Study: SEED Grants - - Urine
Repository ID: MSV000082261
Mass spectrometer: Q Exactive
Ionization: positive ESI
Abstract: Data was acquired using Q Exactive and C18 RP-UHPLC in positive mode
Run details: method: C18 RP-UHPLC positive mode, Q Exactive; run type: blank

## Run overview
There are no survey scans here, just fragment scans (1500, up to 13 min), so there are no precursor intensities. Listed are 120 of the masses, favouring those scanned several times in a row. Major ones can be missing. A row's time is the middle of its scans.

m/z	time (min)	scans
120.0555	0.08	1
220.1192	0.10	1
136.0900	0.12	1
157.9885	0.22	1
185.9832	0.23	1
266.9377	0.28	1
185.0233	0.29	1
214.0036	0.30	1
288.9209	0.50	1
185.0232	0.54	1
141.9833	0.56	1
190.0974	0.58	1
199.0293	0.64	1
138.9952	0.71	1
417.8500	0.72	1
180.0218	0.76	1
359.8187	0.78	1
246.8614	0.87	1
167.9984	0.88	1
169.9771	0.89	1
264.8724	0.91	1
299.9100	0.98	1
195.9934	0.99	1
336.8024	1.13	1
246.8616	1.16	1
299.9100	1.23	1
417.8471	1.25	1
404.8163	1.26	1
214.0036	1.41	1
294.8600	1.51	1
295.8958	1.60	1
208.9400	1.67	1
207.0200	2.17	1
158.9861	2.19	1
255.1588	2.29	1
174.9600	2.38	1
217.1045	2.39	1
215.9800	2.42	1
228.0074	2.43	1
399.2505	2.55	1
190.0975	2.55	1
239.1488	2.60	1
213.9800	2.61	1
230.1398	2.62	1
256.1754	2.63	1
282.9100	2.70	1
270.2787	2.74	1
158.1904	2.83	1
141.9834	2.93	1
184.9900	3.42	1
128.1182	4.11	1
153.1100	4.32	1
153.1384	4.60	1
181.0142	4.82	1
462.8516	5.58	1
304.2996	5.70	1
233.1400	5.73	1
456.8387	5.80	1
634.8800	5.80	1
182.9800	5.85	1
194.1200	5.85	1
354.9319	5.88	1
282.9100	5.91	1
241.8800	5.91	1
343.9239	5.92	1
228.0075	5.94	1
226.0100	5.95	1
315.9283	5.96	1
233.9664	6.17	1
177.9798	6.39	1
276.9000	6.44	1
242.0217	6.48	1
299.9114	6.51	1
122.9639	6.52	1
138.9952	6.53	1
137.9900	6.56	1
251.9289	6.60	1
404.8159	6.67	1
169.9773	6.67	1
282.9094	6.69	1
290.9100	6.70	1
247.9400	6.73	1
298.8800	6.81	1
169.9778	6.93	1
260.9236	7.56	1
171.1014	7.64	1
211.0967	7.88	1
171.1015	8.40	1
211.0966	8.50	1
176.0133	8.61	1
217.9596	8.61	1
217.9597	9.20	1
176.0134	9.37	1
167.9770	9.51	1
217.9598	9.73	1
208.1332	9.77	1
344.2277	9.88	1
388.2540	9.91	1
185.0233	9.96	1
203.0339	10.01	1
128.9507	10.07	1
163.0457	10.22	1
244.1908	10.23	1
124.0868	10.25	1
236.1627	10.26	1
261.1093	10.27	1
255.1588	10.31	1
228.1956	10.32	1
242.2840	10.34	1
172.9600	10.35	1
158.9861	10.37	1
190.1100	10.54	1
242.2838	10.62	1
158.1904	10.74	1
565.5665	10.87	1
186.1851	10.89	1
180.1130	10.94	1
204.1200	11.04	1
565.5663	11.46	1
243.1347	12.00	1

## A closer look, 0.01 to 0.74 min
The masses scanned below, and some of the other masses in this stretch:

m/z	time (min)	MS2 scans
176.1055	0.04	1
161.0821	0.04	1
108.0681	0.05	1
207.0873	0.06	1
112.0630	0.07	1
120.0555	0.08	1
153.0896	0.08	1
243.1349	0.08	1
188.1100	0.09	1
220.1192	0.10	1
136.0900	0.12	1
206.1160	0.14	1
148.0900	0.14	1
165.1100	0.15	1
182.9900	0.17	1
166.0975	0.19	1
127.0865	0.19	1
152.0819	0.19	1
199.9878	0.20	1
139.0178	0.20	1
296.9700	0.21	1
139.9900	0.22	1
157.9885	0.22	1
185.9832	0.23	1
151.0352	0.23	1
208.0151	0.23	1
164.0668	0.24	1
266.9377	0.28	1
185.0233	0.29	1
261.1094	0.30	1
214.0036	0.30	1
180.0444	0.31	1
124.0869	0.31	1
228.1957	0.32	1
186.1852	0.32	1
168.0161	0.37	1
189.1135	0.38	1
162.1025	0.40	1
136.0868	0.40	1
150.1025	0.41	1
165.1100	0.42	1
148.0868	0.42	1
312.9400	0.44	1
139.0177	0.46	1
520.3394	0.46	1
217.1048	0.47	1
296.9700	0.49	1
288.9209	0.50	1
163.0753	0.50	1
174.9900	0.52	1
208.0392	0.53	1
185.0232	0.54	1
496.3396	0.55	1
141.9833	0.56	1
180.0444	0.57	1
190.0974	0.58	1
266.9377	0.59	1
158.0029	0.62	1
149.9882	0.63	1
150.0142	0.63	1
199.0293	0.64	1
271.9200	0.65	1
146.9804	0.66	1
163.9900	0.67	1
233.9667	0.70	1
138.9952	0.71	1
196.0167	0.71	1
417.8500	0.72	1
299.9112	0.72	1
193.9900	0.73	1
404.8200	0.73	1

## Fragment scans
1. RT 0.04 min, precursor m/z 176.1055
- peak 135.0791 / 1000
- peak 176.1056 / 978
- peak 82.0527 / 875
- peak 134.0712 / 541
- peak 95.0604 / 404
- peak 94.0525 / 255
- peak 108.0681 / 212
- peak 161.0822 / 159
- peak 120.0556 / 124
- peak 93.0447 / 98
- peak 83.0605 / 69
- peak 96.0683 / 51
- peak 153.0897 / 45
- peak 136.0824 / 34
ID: Not annotated.

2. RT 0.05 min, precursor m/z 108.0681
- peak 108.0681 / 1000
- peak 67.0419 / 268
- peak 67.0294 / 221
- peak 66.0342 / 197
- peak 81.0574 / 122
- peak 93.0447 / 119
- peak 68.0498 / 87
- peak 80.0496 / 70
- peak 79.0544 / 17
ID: Precursor loses HCN to 81.0574.

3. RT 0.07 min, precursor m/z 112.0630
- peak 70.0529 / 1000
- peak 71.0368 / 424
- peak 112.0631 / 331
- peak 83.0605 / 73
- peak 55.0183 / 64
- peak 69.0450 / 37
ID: Precursor loses C2H2O to 70.0529.

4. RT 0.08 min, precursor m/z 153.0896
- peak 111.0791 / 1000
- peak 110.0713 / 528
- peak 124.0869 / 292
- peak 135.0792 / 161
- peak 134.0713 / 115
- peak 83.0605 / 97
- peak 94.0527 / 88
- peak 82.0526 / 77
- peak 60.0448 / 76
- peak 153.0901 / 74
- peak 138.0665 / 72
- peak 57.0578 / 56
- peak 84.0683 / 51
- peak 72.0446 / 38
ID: Precursor loses H2O to 135.0792, C2H2O to 111.0791.

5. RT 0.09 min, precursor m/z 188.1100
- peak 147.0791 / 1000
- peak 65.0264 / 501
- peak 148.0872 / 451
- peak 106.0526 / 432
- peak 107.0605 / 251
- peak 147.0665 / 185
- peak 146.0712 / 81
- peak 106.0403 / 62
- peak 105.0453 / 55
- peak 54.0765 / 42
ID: No confident match or formula.

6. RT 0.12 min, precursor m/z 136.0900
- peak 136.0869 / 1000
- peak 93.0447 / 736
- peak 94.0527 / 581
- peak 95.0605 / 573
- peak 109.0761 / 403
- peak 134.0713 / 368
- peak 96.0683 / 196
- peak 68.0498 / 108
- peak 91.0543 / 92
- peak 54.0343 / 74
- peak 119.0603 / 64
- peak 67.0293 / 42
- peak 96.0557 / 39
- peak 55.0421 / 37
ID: Not annotated.

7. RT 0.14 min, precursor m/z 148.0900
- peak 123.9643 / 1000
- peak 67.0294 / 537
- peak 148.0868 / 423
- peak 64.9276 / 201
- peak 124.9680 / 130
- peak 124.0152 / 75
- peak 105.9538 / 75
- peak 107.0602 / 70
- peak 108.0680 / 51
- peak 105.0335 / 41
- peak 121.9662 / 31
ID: Reads as inorganic or metal-containing ion.

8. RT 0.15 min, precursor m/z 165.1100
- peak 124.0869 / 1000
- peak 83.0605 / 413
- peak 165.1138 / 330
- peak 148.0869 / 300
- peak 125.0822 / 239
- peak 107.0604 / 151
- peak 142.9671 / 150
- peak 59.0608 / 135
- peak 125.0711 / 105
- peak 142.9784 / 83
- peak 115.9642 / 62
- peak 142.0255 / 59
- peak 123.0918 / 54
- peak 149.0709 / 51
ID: Unassigned.

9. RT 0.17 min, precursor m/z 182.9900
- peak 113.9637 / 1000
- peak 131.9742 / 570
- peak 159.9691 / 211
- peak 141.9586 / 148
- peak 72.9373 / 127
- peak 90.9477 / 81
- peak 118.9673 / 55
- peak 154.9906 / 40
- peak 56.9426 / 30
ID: Reads as inorganic or metal-containing ion.

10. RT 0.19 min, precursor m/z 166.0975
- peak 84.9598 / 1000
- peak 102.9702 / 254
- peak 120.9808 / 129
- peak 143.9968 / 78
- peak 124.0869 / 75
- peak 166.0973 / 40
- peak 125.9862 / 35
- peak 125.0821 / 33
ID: Ion formula C8H12N3O+; adduct and structure open. This ion alone may not settle the call. Some main peaks are unassigned, so the spectrum may be mixed.

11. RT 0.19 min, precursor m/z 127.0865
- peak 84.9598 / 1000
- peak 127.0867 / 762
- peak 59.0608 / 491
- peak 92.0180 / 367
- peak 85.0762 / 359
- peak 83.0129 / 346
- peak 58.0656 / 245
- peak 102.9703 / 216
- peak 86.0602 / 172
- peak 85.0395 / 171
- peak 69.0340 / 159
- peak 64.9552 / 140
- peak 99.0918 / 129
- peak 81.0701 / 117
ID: Likely formula C6H10N2O ([M+H]+, ion C6H11N2O+).

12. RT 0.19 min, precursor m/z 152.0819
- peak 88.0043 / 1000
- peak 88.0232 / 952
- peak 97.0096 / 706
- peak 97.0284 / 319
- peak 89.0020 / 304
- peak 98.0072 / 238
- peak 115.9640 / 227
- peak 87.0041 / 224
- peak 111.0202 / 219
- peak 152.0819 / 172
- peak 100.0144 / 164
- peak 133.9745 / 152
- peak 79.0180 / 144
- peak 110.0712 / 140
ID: Best ion formula, uncertain: C7H10N3O+. Some main peaks are unassigned, so the spectrum may be mixed.

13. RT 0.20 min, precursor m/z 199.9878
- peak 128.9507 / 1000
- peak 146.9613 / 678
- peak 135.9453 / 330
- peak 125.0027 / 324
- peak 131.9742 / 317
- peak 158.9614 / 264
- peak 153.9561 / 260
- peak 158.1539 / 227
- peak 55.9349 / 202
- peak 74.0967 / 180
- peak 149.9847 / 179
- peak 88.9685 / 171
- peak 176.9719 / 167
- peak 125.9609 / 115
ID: Reads as inorganic or metal-containing ion.

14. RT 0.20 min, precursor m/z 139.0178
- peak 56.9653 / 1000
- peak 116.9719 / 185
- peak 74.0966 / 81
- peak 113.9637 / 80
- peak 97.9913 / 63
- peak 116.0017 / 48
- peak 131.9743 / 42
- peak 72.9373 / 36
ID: Reads as inorganic or metal-containing ion.

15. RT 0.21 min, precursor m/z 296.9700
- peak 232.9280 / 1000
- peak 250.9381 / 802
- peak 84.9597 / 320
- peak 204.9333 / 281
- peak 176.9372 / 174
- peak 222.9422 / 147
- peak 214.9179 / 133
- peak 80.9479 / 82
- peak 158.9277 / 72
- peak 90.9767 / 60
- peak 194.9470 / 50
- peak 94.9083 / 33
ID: Reads as inorganic or metal-containing ion.

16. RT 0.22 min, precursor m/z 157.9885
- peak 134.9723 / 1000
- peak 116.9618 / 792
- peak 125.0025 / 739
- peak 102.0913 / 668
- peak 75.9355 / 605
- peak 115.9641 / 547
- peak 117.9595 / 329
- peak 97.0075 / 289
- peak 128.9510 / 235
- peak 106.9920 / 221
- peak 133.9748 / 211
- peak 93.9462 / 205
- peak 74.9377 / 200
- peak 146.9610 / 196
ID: Reads as inorganic or metal-containing ion.

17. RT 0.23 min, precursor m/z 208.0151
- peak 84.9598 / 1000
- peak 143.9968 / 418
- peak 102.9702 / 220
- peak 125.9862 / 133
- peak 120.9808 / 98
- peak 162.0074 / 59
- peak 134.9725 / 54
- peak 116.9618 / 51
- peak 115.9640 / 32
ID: Reads as inorganic or metal-containing ion.

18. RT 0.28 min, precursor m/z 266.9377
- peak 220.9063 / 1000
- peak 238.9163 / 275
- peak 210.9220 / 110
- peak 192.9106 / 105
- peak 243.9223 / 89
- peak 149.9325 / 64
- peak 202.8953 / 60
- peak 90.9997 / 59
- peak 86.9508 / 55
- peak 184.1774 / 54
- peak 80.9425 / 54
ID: Reads as inorganic or metal-containing ion.

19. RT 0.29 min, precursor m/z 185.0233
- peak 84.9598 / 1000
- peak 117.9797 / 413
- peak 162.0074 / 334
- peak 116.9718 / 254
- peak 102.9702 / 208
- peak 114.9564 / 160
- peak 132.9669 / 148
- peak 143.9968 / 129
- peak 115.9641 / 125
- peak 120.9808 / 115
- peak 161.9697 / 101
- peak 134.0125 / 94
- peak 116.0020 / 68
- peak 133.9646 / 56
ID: Reads as inorganic or metal-containing ion.

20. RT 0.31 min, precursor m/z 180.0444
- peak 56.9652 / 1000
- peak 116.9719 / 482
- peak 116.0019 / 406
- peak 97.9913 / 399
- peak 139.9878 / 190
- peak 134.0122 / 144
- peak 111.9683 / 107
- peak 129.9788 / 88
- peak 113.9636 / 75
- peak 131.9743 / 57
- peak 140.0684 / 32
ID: Reads as calcium adduct ion (CaC6H10N3O+).

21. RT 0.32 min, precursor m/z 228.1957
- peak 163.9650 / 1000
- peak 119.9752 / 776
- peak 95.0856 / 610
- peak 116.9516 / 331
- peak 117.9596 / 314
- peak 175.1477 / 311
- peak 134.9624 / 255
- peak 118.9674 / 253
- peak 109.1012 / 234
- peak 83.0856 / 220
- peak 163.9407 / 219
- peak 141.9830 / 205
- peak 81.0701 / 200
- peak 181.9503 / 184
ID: Best ion formula, uncertain: C13H26NO2+. The call may need more than this one scan. Some main peaks are unassigned, so the spectrum may be mixed.

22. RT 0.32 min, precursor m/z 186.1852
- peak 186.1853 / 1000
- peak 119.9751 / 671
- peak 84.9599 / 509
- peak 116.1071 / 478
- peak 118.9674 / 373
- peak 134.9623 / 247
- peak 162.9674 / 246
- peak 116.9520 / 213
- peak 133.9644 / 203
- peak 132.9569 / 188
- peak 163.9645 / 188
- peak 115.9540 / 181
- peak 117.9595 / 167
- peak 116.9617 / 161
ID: Best ion formula, uncertain: C11H24NO+. The call may need more than this one scan. Some main peaks are unassigned, so the spectrum may be mixed.

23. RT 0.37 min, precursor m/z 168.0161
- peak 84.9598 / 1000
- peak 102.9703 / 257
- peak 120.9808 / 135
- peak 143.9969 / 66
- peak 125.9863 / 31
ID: Reads as inorganic or metal-containing ion.

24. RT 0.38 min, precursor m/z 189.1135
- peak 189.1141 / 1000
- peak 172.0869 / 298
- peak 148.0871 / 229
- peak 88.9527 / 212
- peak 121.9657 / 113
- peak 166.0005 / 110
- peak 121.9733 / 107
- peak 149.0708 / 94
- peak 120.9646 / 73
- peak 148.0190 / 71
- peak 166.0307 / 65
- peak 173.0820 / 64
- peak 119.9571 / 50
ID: Ion formula C10H13N4+; adduct and structure open.

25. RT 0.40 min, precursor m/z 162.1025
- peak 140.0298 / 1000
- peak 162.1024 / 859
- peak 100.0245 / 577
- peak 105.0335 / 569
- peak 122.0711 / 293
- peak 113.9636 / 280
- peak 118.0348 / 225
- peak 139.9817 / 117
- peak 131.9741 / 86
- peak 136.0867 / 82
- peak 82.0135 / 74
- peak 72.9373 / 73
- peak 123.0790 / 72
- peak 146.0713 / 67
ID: Best ion formula, uncertain: C9H12N3+. The call may need more than this one scan. Some main peaks are unassigned, so the spectrum may be mixed.

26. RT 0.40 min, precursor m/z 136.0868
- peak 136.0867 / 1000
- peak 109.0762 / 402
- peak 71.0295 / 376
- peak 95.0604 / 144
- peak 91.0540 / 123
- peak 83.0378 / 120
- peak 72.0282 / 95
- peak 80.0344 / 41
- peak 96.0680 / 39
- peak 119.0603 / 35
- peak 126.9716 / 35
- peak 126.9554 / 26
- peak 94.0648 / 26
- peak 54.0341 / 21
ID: Ion formula C7H10N3+; adduct and structure open.

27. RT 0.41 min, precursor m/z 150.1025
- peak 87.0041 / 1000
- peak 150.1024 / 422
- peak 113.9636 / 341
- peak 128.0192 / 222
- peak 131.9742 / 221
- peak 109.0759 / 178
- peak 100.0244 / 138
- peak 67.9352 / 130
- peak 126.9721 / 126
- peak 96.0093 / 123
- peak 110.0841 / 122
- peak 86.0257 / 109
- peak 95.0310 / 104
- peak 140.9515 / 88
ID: Best ion formula, uncertain: C8H12N3+. The call may need more than this one scan. Some main peaks are unassigned, so the spectrum may be mixed.

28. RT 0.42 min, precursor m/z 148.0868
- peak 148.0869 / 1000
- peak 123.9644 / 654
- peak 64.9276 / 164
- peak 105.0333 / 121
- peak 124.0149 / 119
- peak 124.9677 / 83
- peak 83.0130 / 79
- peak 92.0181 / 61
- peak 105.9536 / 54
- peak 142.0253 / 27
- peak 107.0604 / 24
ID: Best ion formula, uncertain: C8H10N3+. This ion alone may not settle the call.

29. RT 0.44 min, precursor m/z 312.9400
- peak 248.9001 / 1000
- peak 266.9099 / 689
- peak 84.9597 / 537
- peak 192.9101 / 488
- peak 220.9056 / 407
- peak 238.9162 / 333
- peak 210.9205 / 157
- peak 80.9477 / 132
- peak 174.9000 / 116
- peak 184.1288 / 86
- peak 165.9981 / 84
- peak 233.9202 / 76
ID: Reads as inorganic or metal-containing ion.

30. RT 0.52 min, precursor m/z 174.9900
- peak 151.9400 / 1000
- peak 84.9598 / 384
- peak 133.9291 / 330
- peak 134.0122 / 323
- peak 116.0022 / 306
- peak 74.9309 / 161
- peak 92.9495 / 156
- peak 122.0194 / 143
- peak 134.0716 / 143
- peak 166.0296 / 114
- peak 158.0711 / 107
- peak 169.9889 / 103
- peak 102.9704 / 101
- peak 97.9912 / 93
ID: Not annotated.

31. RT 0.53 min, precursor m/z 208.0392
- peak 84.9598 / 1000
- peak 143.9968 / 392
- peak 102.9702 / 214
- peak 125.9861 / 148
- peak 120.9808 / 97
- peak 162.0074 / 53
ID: Reads as calcium adduct ion (CaC7H10N3O2+).

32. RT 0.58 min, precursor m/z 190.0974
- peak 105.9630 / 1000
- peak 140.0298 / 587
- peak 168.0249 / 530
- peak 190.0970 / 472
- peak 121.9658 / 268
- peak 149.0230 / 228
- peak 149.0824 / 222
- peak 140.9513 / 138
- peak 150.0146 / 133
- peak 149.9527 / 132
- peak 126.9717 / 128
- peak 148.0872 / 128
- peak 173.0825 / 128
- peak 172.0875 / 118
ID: Best ion formula, uncertain: C10H12N3O+. This ion alone may not settle the call. Some main peaks are unassigned, so the spectrum may be mixed.

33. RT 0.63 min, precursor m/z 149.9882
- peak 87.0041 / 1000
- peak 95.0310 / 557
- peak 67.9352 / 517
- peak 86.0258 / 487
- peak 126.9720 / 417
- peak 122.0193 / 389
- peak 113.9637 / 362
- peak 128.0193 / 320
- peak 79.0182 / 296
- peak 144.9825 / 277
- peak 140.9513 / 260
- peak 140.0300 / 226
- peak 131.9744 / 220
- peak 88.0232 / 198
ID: No confident match or formula.

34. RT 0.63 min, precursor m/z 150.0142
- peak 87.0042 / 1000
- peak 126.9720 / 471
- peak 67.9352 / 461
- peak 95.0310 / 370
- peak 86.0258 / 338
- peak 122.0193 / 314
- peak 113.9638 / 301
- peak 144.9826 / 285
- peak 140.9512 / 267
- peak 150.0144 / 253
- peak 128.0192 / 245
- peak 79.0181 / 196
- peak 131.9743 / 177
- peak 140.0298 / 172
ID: Precursor loses CO to 122.0193.

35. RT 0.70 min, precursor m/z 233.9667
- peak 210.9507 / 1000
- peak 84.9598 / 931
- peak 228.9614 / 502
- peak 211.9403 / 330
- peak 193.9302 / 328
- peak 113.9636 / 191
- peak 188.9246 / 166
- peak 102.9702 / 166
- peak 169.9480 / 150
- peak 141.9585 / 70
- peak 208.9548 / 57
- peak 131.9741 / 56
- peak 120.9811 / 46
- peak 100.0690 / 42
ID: Reads as inorganic or metal-containing ion.

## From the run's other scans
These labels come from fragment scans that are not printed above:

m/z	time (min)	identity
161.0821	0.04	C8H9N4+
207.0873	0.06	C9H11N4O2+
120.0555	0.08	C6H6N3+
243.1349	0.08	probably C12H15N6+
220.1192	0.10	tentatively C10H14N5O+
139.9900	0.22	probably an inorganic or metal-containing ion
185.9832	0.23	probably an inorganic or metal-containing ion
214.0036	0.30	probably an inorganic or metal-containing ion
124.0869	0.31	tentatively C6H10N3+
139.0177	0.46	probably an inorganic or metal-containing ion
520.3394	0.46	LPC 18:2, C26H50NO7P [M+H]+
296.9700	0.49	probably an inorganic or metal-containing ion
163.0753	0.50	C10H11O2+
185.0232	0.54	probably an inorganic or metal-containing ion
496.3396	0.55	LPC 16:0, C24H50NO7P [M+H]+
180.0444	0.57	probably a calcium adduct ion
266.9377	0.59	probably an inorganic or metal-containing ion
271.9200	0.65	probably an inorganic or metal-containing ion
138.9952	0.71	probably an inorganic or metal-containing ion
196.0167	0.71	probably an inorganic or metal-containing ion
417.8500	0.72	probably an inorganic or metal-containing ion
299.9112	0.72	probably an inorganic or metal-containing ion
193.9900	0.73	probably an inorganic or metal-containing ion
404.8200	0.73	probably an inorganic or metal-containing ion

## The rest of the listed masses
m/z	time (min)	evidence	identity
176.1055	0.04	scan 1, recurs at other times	unlabelled (perhaps background, or a peak's tail)
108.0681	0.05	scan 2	unlabelled
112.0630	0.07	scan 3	unlabelled
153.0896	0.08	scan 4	unlabelled
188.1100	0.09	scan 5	unlabelled
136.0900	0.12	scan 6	unlabelled
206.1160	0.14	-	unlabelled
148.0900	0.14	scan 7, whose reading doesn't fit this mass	unlabelled
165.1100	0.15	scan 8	unlabelled
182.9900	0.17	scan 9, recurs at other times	probably an inorganic or metal-containing ion (perhaps background, or a peak's tail)
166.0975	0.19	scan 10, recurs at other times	probably C8H12N3O+ (the spectrum may be mixed) (perhaps background, or a peak's tail)
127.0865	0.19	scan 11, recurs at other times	probably C6H10N2O [M+H]+ (perhaps background, or a peak's tail)
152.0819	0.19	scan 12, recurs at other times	tentatively C7H10N3O+ (the spectrum may be mixed) (perhaps background, or a peak's tail)
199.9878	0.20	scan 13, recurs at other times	probably an inorganic or metal-containing ion (perhaps background, or a peak's tail)
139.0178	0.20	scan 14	probably an inorganic or metal-containing ion
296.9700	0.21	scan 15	probably an inorganic or metal-containing ion
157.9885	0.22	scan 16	probably an inorganic or metal-containing ion
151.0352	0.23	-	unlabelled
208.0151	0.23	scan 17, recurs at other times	probably an inorganic or metal-containing ion (perhaps background, or a peak's tail)
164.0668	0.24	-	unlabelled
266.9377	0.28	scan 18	probably an inorganic or metal-containing ion
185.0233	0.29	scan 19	probably an inorganic or metal-containing ion
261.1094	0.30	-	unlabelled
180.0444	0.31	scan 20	probably a calcium adduct ion
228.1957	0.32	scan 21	tentatively C13H26NO2+ (the spectrum may be mixed)
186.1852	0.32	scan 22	tentatively C11H24NO+ (the spectrum may be mixed)
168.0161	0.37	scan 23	probably an inorganic or metal-containing ion
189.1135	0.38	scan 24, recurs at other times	probably C10H13N4+ (perhaps background, or a peak's tail)
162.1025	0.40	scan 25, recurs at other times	tentatively C9H12N3+ (the spectrum may be mixed) (perhaps background, or a peak's tail)
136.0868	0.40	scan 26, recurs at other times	probably C7H10N3+ (perhaps background, or a peak's tail)
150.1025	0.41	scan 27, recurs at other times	tentatively C8H12N3+ (the spectrum may be mixed) (perhaps background, or a peak's tail)
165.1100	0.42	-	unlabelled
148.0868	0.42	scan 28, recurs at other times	tentatively C8H10N3+ (perhaps background, or a peak's tail)
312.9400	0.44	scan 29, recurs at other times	probably an inorganic or metal-containing ion (perhaps background, or a peak's tail)
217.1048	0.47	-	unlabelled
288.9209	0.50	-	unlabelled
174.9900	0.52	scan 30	unlabelled
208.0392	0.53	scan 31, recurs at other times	probably a calcium adduct ion (perhaps background, or a peak's tail)
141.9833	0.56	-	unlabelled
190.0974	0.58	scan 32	tentatively C10H12N3O+ (the spectrum may be mixed)
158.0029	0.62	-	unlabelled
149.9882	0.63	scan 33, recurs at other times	unlabelled (perhaps background, or a peak's tail)
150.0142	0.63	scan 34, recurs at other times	unlabelled (perhaps background, or a peak's tail)
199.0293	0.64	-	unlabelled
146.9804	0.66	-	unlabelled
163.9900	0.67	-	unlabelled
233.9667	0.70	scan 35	probably an inorganic or metal-containing ion